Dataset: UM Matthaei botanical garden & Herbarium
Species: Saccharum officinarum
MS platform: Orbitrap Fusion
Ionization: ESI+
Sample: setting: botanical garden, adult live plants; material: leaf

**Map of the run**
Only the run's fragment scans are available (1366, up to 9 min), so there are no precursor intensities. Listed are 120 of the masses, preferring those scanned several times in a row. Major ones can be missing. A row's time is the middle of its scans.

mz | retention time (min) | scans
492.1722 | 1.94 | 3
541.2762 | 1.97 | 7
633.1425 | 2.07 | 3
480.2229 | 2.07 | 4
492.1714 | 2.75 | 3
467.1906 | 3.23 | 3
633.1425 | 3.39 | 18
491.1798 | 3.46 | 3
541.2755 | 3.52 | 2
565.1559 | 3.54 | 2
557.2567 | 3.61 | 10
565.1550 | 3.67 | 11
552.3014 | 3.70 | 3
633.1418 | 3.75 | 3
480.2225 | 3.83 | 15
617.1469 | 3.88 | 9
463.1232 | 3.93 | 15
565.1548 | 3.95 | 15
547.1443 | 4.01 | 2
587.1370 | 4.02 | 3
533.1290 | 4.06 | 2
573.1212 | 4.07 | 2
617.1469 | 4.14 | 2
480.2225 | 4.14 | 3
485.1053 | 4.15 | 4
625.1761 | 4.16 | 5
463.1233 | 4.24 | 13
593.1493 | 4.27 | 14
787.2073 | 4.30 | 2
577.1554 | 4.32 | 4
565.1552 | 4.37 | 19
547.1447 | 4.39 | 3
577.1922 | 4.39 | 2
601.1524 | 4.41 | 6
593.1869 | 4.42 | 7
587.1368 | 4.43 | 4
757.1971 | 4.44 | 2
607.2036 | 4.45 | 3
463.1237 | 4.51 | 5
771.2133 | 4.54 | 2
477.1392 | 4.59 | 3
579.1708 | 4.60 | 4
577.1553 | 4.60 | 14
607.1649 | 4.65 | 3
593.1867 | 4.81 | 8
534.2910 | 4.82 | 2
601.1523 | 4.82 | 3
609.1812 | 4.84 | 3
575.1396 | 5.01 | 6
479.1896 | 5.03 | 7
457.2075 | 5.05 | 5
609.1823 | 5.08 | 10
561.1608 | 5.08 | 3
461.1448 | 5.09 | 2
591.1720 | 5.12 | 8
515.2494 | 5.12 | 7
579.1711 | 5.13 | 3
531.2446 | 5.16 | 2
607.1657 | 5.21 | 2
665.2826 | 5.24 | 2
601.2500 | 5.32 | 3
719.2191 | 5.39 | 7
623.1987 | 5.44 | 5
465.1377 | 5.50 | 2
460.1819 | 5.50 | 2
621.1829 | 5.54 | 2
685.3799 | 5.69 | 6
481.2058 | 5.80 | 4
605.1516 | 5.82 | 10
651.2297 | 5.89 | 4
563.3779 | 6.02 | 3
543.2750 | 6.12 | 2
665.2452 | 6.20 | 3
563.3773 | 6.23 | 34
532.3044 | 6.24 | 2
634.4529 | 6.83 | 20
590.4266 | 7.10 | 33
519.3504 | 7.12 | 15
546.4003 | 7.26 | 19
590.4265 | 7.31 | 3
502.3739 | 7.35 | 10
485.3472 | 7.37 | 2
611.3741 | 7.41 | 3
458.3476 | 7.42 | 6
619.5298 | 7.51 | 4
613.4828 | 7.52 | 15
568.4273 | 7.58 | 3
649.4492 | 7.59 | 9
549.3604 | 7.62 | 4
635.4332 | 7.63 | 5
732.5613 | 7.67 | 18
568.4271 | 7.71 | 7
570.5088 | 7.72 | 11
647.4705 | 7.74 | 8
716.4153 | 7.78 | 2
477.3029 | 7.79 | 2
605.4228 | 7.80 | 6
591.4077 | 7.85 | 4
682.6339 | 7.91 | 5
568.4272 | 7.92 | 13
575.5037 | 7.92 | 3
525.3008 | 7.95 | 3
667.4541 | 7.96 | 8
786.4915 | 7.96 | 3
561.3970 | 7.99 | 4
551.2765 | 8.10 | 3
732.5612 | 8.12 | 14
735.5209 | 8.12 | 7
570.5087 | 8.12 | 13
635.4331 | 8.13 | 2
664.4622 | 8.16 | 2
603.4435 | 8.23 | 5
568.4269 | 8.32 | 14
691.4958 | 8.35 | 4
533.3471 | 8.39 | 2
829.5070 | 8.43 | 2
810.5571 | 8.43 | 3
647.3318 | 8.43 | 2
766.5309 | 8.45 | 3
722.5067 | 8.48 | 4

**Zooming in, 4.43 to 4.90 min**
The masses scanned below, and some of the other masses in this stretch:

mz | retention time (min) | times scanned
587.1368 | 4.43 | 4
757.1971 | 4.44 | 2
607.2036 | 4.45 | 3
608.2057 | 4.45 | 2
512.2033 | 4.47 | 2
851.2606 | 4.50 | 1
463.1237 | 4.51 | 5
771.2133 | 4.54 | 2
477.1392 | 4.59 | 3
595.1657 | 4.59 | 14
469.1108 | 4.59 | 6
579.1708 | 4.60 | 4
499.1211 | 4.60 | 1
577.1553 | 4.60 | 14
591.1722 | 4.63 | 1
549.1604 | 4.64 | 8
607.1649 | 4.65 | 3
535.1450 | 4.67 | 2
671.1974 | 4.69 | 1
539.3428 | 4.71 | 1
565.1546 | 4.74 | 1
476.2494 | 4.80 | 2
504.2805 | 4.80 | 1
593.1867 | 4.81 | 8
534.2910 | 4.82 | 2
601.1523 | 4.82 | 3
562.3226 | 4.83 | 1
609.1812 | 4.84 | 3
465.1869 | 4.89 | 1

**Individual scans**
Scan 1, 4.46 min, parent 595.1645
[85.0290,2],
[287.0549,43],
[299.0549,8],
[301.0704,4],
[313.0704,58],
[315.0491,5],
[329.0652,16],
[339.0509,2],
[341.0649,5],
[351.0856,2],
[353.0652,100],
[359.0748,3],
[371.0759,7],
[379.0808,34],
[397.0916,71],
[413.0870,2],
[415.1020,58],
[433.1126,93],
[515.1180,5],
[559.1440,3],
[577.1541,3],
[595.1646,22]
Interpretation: Composition C27H31O15+; not identified further. (p = 1.00).
Assigned peaks:
- 595.1646 C27H31O15+ precursor
- 515.1180 C25H23O12+
- 433.1126 C21H21O10+
- 415.1020 C21H19O9+
- 397.0916 C21H17O8+
- 371.0759 C19H15O8+
- 353.0652 C19H13O7+
- 341.0649 C18H13O7+
- 329.0652 C17H13O7+
- 315.0491 C16H11O7+
- 313.0704 C17H13O6+
- 299.0549 C16H11O6+
- 287.0549 C15H11O6+

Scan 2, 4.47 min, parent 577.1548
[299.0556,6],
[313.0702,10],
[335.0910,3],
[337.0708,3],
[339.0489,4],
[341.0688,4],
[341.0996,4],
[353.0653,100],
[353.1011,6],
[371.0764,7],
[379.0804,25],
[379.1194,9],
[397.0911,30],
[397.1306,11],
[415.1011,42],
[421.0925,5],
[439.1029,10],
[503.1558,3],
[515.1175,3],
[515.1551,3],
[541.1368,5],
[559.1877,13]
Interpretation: Ion C27H29O14+, likely [M+H]+ of C27H28O14; structure open. (p = 0.81). Class: Flavonoids.
Assigned peaks:
- 541.1368 C27H25O12+ (2 H2O lost)
- 439.1029 C23H19O9+
- 415.1011 C21H19O9+
- 397.1306 C22H21O7+
- 397.0911 C21H17O8+
- 379.1194 C22H19O6+
- 379.0804 C21H15O7+
- 371.0764 C19H15O8+
- 353.1011 C20H17O6+
- 353.0653 C19H13O7+
- 339.0489 C18H11O7+
- 313.0702 C17H13O6+
- 299.0556 C16H11O6+

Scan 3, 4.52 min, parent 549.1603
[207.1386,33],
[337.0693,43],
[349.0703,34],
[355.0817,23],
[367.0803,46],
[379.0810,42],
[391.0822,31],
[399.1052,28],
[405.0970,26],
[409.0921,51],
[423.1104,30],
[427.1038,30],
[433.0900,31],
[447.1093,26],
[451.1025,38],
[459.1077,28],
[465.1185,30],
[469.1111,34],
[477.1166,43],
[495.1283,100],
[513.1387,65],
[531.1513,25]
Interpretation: Ion C26H29O13+, likely [M+H]+ of C26H28O13; structure open. (p = 0.96). Class: Flavonoids.
Assigned peaks:
- 531.1513 C26H27O12+ (H2O lost)
- 513.1387 C26H25O11+ (2 H2O lost)
- 495.1283 C26H23O10+ (3 H2O lost)
- 477.1166 C26H21O9+
- 469.1111 C24H21O10+
- 465.1185 C25H21O9+
- 459.1077 C26H19O8+
- 451.1025 C24H19O9+
- 447.1093 C25H19O8+
- 433.0900 C24H17O8+
- 427.1038 C22H19O9+
- 405.0970 C23H17O7+
- 367.0803 C20H15O7+
- 355.0817 C19H15O7+
- 337.0693 C19H13O6+
- 207.1386 C13H19O2+

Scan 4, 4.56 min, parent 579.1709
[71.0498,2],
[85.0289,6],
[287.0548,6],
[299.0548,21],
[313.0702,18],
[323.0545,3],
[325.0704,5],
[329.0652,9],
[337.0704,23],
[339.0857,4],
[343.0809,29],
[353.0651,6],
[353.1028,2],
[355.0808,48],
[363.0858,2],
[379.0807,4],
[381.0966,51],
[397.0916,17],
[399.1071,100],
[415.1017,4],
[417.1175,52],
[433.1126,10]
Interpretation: Tentatively Farobin a, CC1OC(c2c(OC3OC(CO)C(O)C(O)C3O)cc3oc(-c4ccc(O)c(O)c4)cc(=O)c3c2O)CC(O)C1O or a related isomer (C27H30O14, [M+H]+). (p = 0.51). Class: Flavonoids.
Assigned peaks:
- 433.1126 C21H21O10+
- 417.1175 C21H21O9+
- 415.1017 C21H19O9+
- 399.1071 C21H19O8+
- 397.0916 C21H17O8+
- 381.0966 C21H17O7+
- 355.0808 C19H15O7+
- 353.0651 C19H13O7+
- 343.0809 C18H15O7+
- 337.0704 C19H13O6+
- 329.0652 C17H13O7+
- 325.0704 C18H13O6+
- 313.0702 C17H13O6+
- 299.0548 C16H11O6+
- 287.0548 C15H11O6+
- 85.0289 C4H5O2+

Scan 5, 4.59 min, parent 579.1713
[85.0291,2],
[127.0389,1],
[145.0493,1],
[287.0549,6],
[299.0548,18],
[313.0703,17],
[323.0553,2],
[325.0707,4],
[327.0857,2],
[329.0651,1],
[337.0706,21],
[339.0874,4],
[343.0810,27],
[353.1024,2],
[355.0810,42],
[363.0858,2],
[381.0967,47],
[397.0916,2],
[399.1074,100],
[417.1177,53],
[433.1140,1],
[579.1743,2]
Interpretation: Tentatively Farobin a, CC1OC(c2c(OC3OC(CO)C(O)C(O)C3O)cc3oc(-c4ccc(O)c(O)c4)cc(=O)c3c2O)CC(O)C1O or a related isomer (C27H30O14, [M+H]+). (p = 0.51). Class: Flavonoids.
Assigned peaks:
- 579.1743 C27H31O14+ precursor
- 417.1177 C21H21O9+
- 399.1074 C21H19O8+
- 381.0967 C21H17O7+
- 355.0810 C19H15O7+
- 343.0810 C18H15O7+
- 337.0706 C19H13O6+
- 325.0707 C18H13O6+
- 313.0703 C17H13O6+
- 299.0548 C16H11O6+
- 287.0549 C15H11O6+

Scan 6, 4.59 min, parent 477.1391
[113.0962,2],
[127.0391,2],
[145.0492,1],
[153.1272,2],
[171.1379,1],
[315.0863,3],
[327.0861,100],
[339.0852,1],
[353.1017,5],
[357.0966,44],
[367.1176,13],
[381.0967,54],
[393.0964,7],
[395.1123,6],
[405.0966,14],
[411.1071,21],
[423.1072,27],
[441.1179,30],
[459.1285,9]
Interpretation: Ion C23H25O11+, likely [M+H]+ of C23H24O11; structure open. (p = 1.00). Class: Flavonoids.
Assigned peaks:
- 459.1285 C23H23O10+ (H2O lost)
- 441.1179 C23H21O9+ (2 H2O lost)
- 423.1072 C23H19O8+ (3 H2O lost)
- 411.1071 C22H19O8+
- 405.0966 C23H17O7+
- 395.1123 C22H19O7+
- 393.0964 C22H17O7+
- 381.0967 C21H17O7+
- 367.1176 C21H19O6+
- 357.0966 C19H17O7+
- 353.1017 C20H17O6+
- 327.0861 C18H15O6+

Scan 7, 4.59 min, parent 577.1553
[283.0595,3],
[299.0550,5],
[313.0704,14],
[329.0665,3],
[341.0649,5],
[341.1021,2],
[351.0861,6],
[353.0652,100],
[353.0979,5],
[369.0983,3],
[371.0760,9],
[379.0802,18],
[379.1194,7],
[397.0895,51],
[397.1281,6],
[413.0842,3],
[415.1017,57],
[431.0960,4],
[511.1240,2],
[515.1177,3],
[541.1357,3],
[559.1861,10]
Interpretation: Ion C27H29O14+, likely [M+H]+ of C27H28O14; structure open. (p = 0.80). Class: Flavonoids.
Assigned peaks:
- 415.1017 C21H19O9+
- 397.1281 C22H21O7+
- 379.1194 C22H19O6+
- 379.0802 C21H15O7+
- 371.0760 C19H15O8+
- 353.0652 C19H13O7+
- 351.0861 C20H15O6+
- 341.0649 C18H13O7+
- 313.0704 C17H13O6+
- 299.0550 C16H11O6+

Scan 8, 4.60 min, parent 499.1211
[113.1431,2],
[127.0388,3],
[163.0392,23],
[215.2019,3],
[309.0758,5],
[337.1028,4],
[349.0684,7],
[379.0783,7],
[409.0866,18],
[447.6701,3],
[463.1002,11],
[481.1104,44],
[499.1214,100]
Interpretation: Appears at about the same time as scan 6, and the two masses fit one molecule, C23H24O11, as [M+H]+ there and [M+Na]+ here. So this ion is probably C23H24NaO11+.
Assigned peaks:
- 499.1214 C23H24NaO11+ precursor
- 481.1104 C23H22NaO10+ (H2O lost)
- 379.0783 C19H16NaO7+
- 349.0684 C18H14NaO6+
- 309.0758 C18H13O5+
- 163.0392 C9H7O3+
- 127.0388 C6H7O3+

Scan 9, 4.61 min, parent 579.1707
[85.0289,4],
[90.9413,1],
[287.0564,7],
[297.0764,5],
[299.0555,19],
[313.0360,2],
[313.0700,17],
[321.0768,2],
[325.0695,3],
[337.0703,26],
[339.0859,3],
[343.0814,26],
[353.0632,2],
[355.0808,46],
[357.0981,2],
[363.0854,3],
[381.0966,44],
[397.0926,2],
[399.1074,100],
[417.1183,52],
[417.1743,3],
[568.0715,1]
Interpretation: Tentatively Farobin a, CC1OC(c2c(OC3OC(CO)C(O)C(O)C3O)cc3oc(-c4ccc(O)c(O)c4)cc(=O)c3c2O)CC(O)C1O or a related isomer (C27H30O14, [M+H]+). (p = 0.51). Class: Flavonoids.
Assigned peaks:
- 417.1183 C21H21O9+
- 399.1074 C21H19O8+
- 381.0966 C21H17O7+
- 355.0808 C19H15O7+
- 343.0814 C18H15O7+
- 337.0703 C19H13O6+
- 313.0700 C17H13O6+
- 299.0555 C16H11O6+
- 297.0764 C17H13O5+
- 287.0564 C15H11O6+

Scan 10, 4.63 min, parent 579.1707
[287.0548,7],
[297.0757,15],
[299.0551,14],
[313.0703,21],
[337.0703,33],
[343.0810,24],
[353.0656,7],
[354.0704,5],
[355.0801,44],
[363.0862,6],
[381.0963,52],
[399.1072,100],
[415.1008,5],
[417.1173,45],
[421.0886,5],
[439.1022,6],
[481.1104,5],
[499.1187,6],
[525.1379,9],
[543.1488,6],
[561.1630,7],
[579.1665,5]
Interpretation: Tentatively Farobin a, CC1OC(c2c(OC3OC(CO)C(O)C(O)C3O)cc3oc(-c4ccc(O)c(O)c4)cc(=O)c3c2O)CC(O)C1O or a related isomer (C27H30O14, [M+H]+). (p = 0.51). Class: Flavonoids.
Assigned peaks:
- 579.1665 C27H31O14+ precursor
- 561.1630 C27H29O13+ (H2O lost)
- 543.1488 C27H27O12+ (2 H2O lost)
- 525.1379 C27H25O11+ (3 H2O lost)
- 417.1173 C21H21O9+
- 415.1008 C21H19O9+
- 399.1072 C21H19O8+
- 381.0963 C21H17O7+
- 355.0801 C19H15O7+
- 353.0656 C19H13O7+
- 343.0810 C18H15O7+
- 337.0703 C19H13O6+
- 313.0703 C17H13O6+
- 299.0551 C16H11O6+
- 297.0757 C17H13O5+
- 287.0548 C15H11O6+

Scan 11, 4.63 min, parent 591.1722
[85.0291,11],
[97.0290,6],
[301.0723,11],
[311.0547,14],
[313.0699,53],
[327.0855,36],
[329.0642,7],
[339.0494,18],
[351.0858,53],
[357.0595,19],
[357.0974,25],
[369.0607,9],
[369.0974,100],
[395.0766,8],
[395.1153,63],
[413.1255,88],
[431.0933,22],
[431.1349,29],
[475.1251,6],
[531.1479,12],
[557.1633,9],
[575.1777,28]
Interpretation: Ion formula probably C28H31O14+. (p = 0.83).
Assigned peaks:
- 531.1479 C26H27O12+ (C2H4O2 lost)
- 475.1251 C23H23O11+
- 431.1349 C22H23O9+
- 413.1255 C22H21O8+
- 395.0766 C21H15O8+
- 369.0974 C20H17O7+
- 369.0607 C19H13O8+
- 357.0974 C19H17O7+
- 357.0595 C18H13O8+
- 351.0858 C20H15O6+
- 339.0494 C18H11O7+
- 329.0642 C17H13O7+
- 327.0855 C18H15O6+
- 313.0699 C17H13O6+
- 311.0547 C17H11O6+
- 301.0723 C16H13O6+
- 97.0290 C5H5O2+
- 85.0291 C4H5O2+
Chance of each structure for C28H30O14 [M+H]+:
- Acetylgaertneroside, COC(=O)C1=COC(OC2OC(COC(C)=O)C(O)C(O)C2O)C2C1C=CC21C=C(C(O)c2ccc(O)cc2)C(=O)O1 (0.15)
- not listed (0.85)

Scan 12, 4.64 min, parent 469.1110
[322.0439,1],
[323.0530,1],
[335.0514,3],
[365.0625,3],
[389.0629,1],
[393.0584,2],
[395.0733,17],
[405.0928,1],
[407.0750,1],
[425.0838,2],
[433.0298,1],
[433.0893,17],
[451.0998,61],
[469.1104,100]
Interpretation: Tentatively COc1cc(-c2cc(=O)c3c(O)c(C4OC(C)C(O)C(O)C4O)c(O)cc3o2)ccc1O or a related isomer (C22H22O10, [M+Na]+). (p = 0.51). Class: Flavonoids.
Assigned peaks:
- 469.1104 C22H22NaO10+ precursor
- 451.0998 C22H20NaO9+ (H2O lost)
- 395.0733 C19H16NaO8+ (C3H6O2 lost)
- 365.0625 C18H14NaO7+
- 335.0514 C17H12NaO6+

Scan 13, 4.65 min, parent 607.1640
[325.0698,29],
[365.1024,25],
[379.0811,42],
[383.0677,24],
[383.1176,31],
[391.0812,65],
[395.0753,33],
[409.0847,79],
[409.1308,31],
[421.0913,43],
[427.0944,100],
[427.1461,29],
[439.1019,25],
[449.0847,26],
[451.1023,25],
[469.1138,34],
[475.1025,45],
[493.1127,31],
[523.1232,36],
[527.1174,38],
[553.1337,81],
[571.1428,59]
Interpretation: Ion C28H31O15+, likely [M+H]+ of C28H30O15; structure open. (p = 0.93). Class: Flavonoids.
Assigned peaks:
- 571.1428 C28H27O13+ (2 H2O lost)
- 553.1337 C28H25O12+ (3 H2O lost)
- 527.1174 C26H23O12+
- 523.1232 C27H23O11+
- 493.1127 C26H21O10+
- 475.1025 C26H19O9+
- 469.1138 C24H21O10+
- 439.1019 C23H19O9+
- 409.1308 C23H21O7+
- 395.0753 C21H15O8+
- 383.1176 C14H23O12+
- 379.0811 C21H15O7+
- 365.1024 C21H17O6+
- 325.0698 C18H13O6+
Chance of each structure for C28H30O15 [M+H]+:
- Vicenin-1 6''-O-acetate, CC(=O)OCC1OC(c2c(O)c(C3OCC(O)C(O)C3O)c(O)c3c(=O)cc(-c4ccc(O)cc4)oc23)C(O)C(O)C1O (0.26)
- not listed (0.74)

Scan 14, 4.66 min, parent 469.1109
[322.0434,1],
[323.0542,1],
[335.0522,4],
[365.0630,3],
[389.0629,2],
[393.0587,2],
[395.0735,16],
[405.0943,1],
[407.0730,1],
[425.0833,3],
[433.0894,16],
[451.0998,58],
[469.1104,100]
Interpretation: Tentatively COc1cc(-c2cc(=O)c3c(O)c(C4OC(C)C(O)C(O)C4O)c(O)cc3o2)ccc1O or a related isomer (C22H22O10, [M+Na]+). (p = 0.51). Class: Flavonoids.
Assigned peaks:
- 469.1104 C22H22NaO10+ precursor
- 451.0998 C22H20NaO9+ (H2O lost)
- 425.0833 C20H18NaO9+ (C2H4O lost)
- 395.0735 C19H16NaO8+ (C3H6O2 lost)
- 365.0630 C18H14NaO7+
- 335.0522 C17H12NaO6+

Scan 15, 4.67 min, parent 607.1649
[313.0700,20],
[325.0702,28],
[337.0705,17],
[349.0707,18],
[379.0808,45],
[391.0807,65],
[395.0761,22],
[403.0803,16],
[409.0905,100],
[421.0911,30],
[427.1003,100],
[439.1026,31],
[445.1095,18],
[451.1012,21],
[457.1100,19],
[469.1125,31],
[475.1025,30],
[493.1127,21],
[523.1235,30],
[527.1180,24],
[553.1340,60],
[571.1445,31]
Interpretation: Ion C28H31O15+, likely [M+H]+ of C28H30O15; structure open. (p = 0.96). Class: Flavonoids.
Assigned peaks:
- 571.1445 C28H27O13+ (2 H2O lost)
- 553.1340 C28H25O12+ (3 H2O lost)
- 527.1180 C26H23O12+
- 523.1235 C27H23O11+
- 493.1127 C26H21O10+
- 475.1025 C26H19O9+
- 469.1125 C24H21O10+
- 439.1026 C23H19O9+
- 409.0905 C22H17O8+
- 395.0761 C21H15O8+
- 379.0808 C21H15O7+
- 349.0707 C20H13O6+
- 337.0705 C19H13O6+
- 325.0702 C18H13O6+
- 313.0700 C17H13O6+
Chance of each structure for C28H30O15 [M+H]+:
- Vicenin-1 6''-O-acetate, CC(=O)OCC1OC(c2c(O)c(C3OCC(O)C(O)C3O)c(O)c3c(=O)cc(-c4ccc(O)cc4)oc23)C(O)C(O)C1O (0.26)
- not listed (0.74)

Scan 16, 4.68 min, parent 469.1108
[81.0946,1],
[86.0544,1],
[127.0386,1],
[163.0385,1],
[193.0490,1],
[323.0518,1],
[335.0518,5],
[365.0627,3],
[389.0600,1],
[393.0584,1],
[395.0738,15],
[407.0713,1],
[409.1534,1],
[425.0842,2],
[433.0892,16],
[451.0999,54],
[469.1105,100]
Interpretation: Tentatively COc1cc(-c2cc(=O)c3c(O)c(C4OC(C)C(O)C(O)C4O)c(O)cc3o2)ccc1O or a related isomer (C22H22O10, [M+Na]+). (p = 0.51). Class: Flavonoids.
Assigned peaks:
- 469.1105 C22H22NaO10+ precursor
- 451.0999 C22H20NaO9+ (H2O lost)
- 425.0842 C20H18NaO9+ (C2H4O lost)
- 395.0738 C19H16NaO8+ (C3H6O2 lost)
- 365.0627 C18H14NaO7+
- 335.0518 C17H12NaO6+

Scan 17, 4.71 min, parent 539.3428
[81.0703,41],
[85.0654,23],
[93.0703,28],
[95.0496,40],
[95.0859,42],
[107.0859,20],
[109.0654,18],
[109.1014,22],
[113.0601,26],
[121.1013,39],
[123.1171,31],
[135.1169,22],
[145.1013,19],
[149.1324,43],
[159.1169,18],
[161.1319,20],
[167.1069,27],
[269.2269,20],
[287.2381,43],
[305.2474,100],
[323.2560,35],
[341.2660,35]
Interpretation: Fragments with one fitting formula: 161.1319 C12H17+, 159.1169 C12H15+, 149.1324 C11H17+, 145.1013 C11H13+, 135.1169 C10H15+, 123.1171 C9H15+, 121.1013 C9H13+, 113.0601 C6H9O2+, 109.1014 C8H13+, 109.0654 C7H9O+, 107.0859 C8H11+, 95.0859 C7H11+, 95.0496 C6H7O+, 93.0703 C7H9+, 85.0654 C5H9O+, 81.0703 C6H9+.

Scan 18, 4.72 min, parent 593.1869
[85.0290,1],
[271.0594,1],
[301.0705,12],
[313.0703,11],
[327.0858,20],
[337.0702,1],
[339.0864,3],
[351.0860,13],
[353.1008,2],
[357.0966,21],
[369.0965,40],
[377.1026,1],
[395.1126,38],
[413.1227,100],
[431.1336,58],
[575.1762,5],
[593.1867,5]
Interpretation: Ion C28H33O14+, likely [M+H]+ of C28H32O14; structure open. (p = 1.00). Class: Flavonoids.
Assigned peaks:
- 593.1867 C28H33O14+ precursor
- 575.1762 C28H31O13+ (H2O lost)
- 431.1336 C22H23O9+
- 413.1227 C22H21O8+
- 395.1126 C22H19O7+
- 369.0965 C20H17O7+
- 357.0966 C19H17O7+
- 351.0860 C20H15O6+
- 327.0858 C18H15O6+
- 313.0703 C17H13O6+
- 301.0705 C16H13O6+
Chance of each structure for C28H32O14 [M+H]+:
- COc1cc(-c2cc(=O)c3c(O)c(C4CC(O)C(O)C(C)O4)c(OC4OC(CO)C(O)C(O)C4O)cc3o2)ccc1O (0.18)
- Torosaflavone B 3'-O-glucopyranoside, COc1ccc(-c2cc(=O)c3c(O)c(C4CC(O)C(O)C(C)O4)c(O)cc3o2)cc1OC1OC(CO)C(O)C(O)C1O (0.05)
- not listed (0.77)

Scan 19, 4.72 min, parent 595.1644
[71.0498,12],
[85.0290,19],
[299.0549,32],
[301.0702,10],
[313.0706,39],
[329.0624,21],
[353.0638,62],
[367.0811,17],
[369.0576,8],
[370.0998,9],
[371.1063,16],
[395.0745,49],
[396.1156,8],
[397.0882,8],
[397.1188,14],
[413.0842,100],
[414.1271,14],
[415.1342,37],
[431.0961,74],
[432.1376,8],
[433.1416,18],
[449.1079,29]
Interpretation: Composition C27H31O15+; not identified further. A better scan would help confirm this.

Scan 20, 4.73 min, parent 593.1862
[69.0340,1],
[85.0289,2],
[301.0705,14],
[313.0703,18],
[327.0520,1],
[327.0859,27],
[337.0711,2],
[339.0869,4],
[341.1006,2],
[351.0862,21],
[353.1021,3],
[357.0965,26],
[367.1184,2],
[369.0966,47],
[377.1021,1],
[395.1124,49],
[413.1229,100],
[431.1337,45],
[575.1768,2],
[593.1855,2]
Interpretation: Ion C28H33O14+, likely [M+H]+ of C28H32O14; structure open. (p = 1.00). Class: Flavonoids.
Assigned peaks:
- 593.1855 C28H33O14+ precursor
- 431.1337 C22H23O9+
- 413.1229 C22H21O8+
- 395.1124 C22H19O7+
- 369.0966 C20H17O7+
- 357.0965 C19H17O7+
- 351.0862 C20H15O6+
- 339.0869 C19H15O6+
- 327.0859 C18H15O6+
- 313.0703 C17H13O6+
- 301.0705 C16H13O6+
Chance of each structure for C28H32O14 [M+H]+:
- COc1cc(-c2cc(=O)c3c(O)c(C4CC(O)C(O)C(C)O4)c(OC4OC(CO)C(O)C(O)C4O)cc3o2)ccc1O (0.18)
- Torosaflavone B 3'-O-glucopyranoside, COc1ccc(-c2cc(=O)c3c(O)c(C4CC(O)C(O)C(C)O4)c(O)cc3o2)cc1OC1OC(CO)C(O)C(O)C1O (0.05)
- not listed (0.77)

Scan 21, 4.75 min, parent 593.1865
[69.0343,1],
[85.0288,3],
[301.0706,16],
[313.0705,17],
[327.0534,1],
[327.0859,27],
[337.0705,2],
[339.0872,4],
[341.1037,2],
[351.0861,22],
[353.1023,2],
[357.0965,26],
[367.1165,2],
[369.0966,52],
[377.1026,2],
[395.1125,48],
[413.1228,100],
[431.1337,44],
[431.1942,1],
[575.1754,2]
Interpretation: Ion C28H33O14+, likely [M+H]+ of C28H32O14; structure open. (p = 1.00). Class: Flavonoids.
Assigned peaks:
- 431.1337 C22H23O9+
- 413.1228 C22H21O8+
- 395.1125 C22H19O7+
- 369.0966 C20H17O7+
- 357.0965 C19H17O7+
- 351.0861 C20H15O6+
- 339.0872 C19H15O6+
- 327.0859 C18H15O6+
- 313.0705 C17H13O6+
- 301.0706 C16H13O6+
Chance of each structure for C28H32O14 [M+H]+:
- COc1cc(-c2cc(=O)c3c(O)c(C4CC(O)C(O)C(C)O4)c(OC4OC(CO)C(O)C(O)C4O)cc3o2)ccc1O (0.18)
- Torosaflavone B 3'-O-glucopyranoside, COc1ccc(-c2cc(=O)c3c(O)c(C4CC(O)C(O)C(C)O4)c(O)cc3o2)cc1OC1OC(CO)C(O)C(O)C1O (0.05)
- not listed (0.77)

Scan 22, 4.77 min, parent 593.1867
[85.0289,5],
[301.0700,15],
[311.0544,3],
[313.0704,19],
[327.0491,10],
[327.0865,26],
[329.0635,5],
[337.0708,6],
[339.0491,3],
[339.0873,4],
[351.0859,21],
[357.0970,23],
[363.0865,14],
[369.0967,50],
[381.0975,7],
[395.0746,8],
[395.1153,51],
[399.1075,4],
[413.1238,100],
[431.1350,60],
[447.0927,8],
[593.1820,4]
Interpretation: Ion C28H33O14+, likely [M+H]+ of C28H32O14; structure open. (p = 0.98). Class: Flavonoids.
Assigned peaks:
- 593.1820 C28H33O14+ precursor
- 447.0927 C21H19O11+
- 431.1350 C22H23O9+
- 413.1238 C22H21O8+
- 381.0975 C21H17O7+
- 369.0967 C20H17O7+
- 357.0970 C19H17O7+
- 351.0859 C20H15O6+
- 337.0708 C19H13O6+
- 327.0865 C18H15O6+
- 327.0491 C17H11O7+
- 313.0704 C17H13O6+
- 301.0700 C16H13O6+
- 85.0289 C4H5O2+
Chance of each structure for C28H32O14 [M+H]+:
- COc1cc(-c2cc(=O)c3c(O)c(C4CC(O)C(O)C(C)O4)c(OC4OC(CO)C(O)C(O)C4O)cc3o2)ccc1O (0.18)
- Torosaflavone B 3'-O-glucopyranoside, COc1ccc(-c2cc(=O)c3c(O)c(C4CC(O)C(O)C(C)O4)c(O)cc3o2)cc1OC1OC(CO)C(O)C(O)C1O (0.05)
- not listed (0.77)

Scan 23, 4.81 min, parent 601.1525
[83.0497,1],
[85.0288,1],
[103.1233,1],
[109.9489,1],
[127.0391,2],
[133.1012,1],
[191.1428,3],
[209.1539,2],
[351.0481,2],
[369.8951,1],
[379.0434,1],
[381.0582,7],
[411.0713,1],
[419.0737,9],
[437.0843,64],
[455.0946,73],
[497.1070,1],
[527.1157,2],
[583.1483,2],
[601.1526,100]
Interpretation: Ion C27H30NaO14+, likely [M+Na]+ of C27H30O14; structure open. (p = 0.97).
Assigned peaks:
- 601.1526 C27H30NaO14+ precursor
- 455.0946 C21H20NaO10+
- 437.0843 C21H18NaO9+
- 419.0737 C21H16NaO8+
- 381.0582 C18H14NaO8+
Chance of each structure for C27H30O14 [M+Na]+:
- Isovitexin 7-O-rhamnoside, CC1OC(Oc2cc3oc(-c4ccc(O)cc4)cc(=O)c3c(O)c2C2OC(CO)C(O)C(O)C2O)C(O)C(O)C1O (0.06)
- isovitexin 2''-O-rhamnoside, CC1OC(OC2C(c3c(O)cc4oc(-c5ccc(O)cc5)cc(=O)c4c3O)OC(CO)C(O)C2O)C(O)C(O)C1O (0.04)
- not listed (0.90)

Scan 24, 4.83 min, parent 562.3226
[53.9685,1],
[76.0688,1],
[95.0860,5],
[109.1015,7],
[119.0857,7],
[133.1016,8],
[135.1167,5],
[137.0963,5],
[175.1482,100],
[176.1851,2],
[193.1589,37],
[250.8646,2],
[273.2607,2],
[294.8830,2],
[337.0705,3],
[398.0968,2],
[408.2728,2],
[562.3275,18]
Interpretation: Ion C27H48NO11+, likely [M+NH4]+ of C27H44O11; structure open. (p = 0.78).
Assigned peaks:
- 562.3275 C27H48NO11+ precursor
- 193.1589 C13H21O+
- 175.1482 C13H19+
- 137.0963 C9H13O+
- 135.1167 C10H15+
- 133.1016 C10H13+
- 119.0857 C9H11+
- 109.1015 C8H13+
- 95.0860 C7H11+

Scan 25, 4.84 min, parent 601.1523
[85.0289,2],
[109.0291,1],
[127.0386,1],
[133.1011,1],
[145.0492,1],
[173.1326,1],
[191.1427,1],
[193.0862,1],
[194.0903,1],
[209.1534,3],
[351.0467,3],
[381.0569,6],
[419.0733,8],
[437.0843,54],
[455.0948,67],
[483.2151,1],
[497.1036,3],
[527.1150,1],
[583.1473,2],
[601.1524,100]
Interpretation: Ion C27H30NaO14+, likely [M+Na]+ of C27H30O14; structure open. (p = 0.97).
Assigned peaks:
- 601.1524 C27H30NaO14+ precursor
- 455.0948 C21H20NaO10+
- 437.0843 C21H18NaO9+
- 419.0733 C21H16NaO8+
- 381.0569 C18H14NaO8+
- 209.1534 C13H21O2+
Chance of each structure for C27H30O14 [M+Na]+:
- Isovitexin 7-O-rhamnoside, CC1OC(Oc2cc3oc(-c4ccc(O)cc4)cc(=O)c3c(O)c2C2OC(CO)C(O)C(O)C2O)C(O)C(O)C1O (0.06)
- isovitexin 2''-O-rhamnoside, CC1OC(OC2C(c3c(O)cc4oc(-c5ccc(O)cc5)cc(=O)c4c3O)OC(CO)C(O)C2O)C(O)C(O)C1O (0.04)
- not listed (0.90)

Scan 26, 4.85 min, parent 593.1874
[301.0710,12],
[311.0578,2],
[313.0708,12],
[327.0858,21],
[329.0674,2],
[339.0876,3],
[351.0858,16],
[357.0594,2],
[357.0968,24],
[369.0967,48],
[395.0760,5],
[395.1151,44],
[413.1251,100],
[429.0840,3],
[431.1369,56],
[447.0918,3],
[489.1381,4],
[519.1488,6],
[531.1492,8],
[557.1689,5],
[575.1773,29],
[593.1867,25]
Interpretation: Ion C28H33O14+, likely [M+H]+ of C28H32O14; structure open. (p = 0.98). Class: Flavonoids.
Assigned peaks:
- 593.1867 C28H33O14+ precursor
- 575.1773 C28H31O13+ (H2O lost)
- 531.1492 C26H27O12+ (C2H6O2 lost)
- 519.1488 C25H27O12+ (C3H6O2 lost)
- 413.1251 C22H21O8+
- 369.0967 C20H17O7+
- 357.0968 C19H17O7+
- 351.0858 C20H15O6+
- 327.0858 C18H15O6+
- 313.0708 C17H13O6+
- 301.0710 C16H13O6+
Chance of each structure for C28H32O14 [M+H]+:
- COc1cc(-c2cc(=O)c3c(O)c(C4CC(O)C(O)C(C)O4)c(OC4OC(CO)C(O)C(O)C4O)cc3o2)ccc1O (0.18)
- Torosaflavone B 3'-O-glucopyranoside, COc1ccc(-c2cc(=O)c3c(O)c(C4CC(O)C(O)C(C)O4)c(O)cc3o2)cc1OC1OC(CO)C(O)C(O)C1O (0.05)
- not listed (0.77)

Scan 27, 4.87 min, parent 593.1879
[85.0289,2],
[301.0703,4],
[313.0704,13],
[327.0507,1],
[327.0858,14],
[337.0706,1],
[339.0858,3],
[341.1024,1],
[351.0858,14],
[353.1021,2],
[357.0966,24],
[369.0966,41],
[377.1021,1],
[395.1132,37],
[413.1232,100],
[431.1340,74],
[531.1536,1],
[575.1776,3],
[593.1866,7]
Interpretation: Composition C28H33O14+; not identified further. (p = 1.00). Class: Flavonoids.
Assigned peaks:
- 593.1866 C28H33O14+ precursor
- 431.1340 C22H23O9+
- 413.1232 C22H21O8+
- 395.1132 C22H19O7+
- 369.0966 C20H17O7+
- 357.0966 C19H17O7+
- 351.0858 C20H15O6+
- 327.0858 C18H15O6+
- 313.0704 C17H13O6+
- 301.0703 C16H13O6+

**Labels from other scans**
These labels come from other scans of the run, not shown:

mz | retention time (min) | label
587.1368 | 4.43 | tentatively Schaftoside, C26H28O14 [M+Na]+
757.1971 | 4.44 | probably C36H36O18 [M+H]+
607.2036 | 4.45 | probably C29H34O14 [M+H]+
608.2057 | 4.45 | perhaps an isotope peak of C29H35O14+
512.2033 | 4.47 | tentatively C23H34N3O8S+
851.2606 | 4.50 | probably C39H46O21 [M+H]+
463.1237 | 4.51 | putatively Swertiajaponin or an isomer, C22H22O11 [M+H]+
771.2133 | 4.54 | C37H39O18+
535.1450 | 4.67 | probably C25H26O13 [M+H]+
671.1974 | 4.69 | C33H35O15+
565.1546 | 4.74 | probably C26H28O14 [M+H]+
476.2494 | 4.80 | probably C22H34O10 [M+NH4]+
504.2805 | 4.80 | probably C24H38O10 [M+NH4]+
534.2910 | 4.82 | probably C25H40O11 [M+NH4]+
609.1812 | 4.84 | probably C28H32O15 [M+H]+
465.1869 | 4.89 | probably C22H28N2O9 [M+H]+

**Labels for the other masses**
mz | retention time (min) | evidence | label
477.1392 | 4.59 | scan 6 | probably C23H24O11 [M+H]+
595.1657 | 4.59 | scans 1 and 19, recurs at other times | C27H31O15+ (perhaps background, or a peak's tail)
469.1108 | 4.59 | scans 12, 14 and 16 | tentatively COc1cc(-c2cc(=O)c3c(O)c(C4OC(C)C(O)C(O)C4O)c(O)cc3o2)ccc1O or an isomer, C22H22O10 [M+Na]+
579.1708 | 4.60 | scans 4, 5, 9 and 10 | tentatively Farobin a or an isomer, C27H30O14 [M+H]+
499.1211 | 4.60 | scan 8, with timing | probably [M+Na]+ of the molecule that gives 477.1392 (C23H24O11)
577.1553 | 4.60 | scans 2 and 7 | probably C27H28O14 [M+H]+
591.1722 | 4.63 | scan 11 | tentatively C28H31O14+
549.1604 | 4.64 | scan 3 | probably C26H28O13 [M+H]+
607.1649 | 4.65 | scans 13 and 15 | probably C28H30O15 [M+H]+
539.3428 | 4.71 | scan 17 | not assigned
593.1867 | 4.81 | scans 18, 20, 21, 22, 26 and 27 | probably C28H32O14 [M+H]+
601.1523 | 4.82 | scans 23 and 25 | probably C27H30O14 [M+Na]+
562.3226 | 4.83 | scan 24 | probably C27H44O11 [M+NH4]+

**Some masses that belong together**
- At 4.59 min, 2 masses probably come from one molecule, C23H24O11: 477.1392 [M+H]+ and 499.1211 [M+Na]+.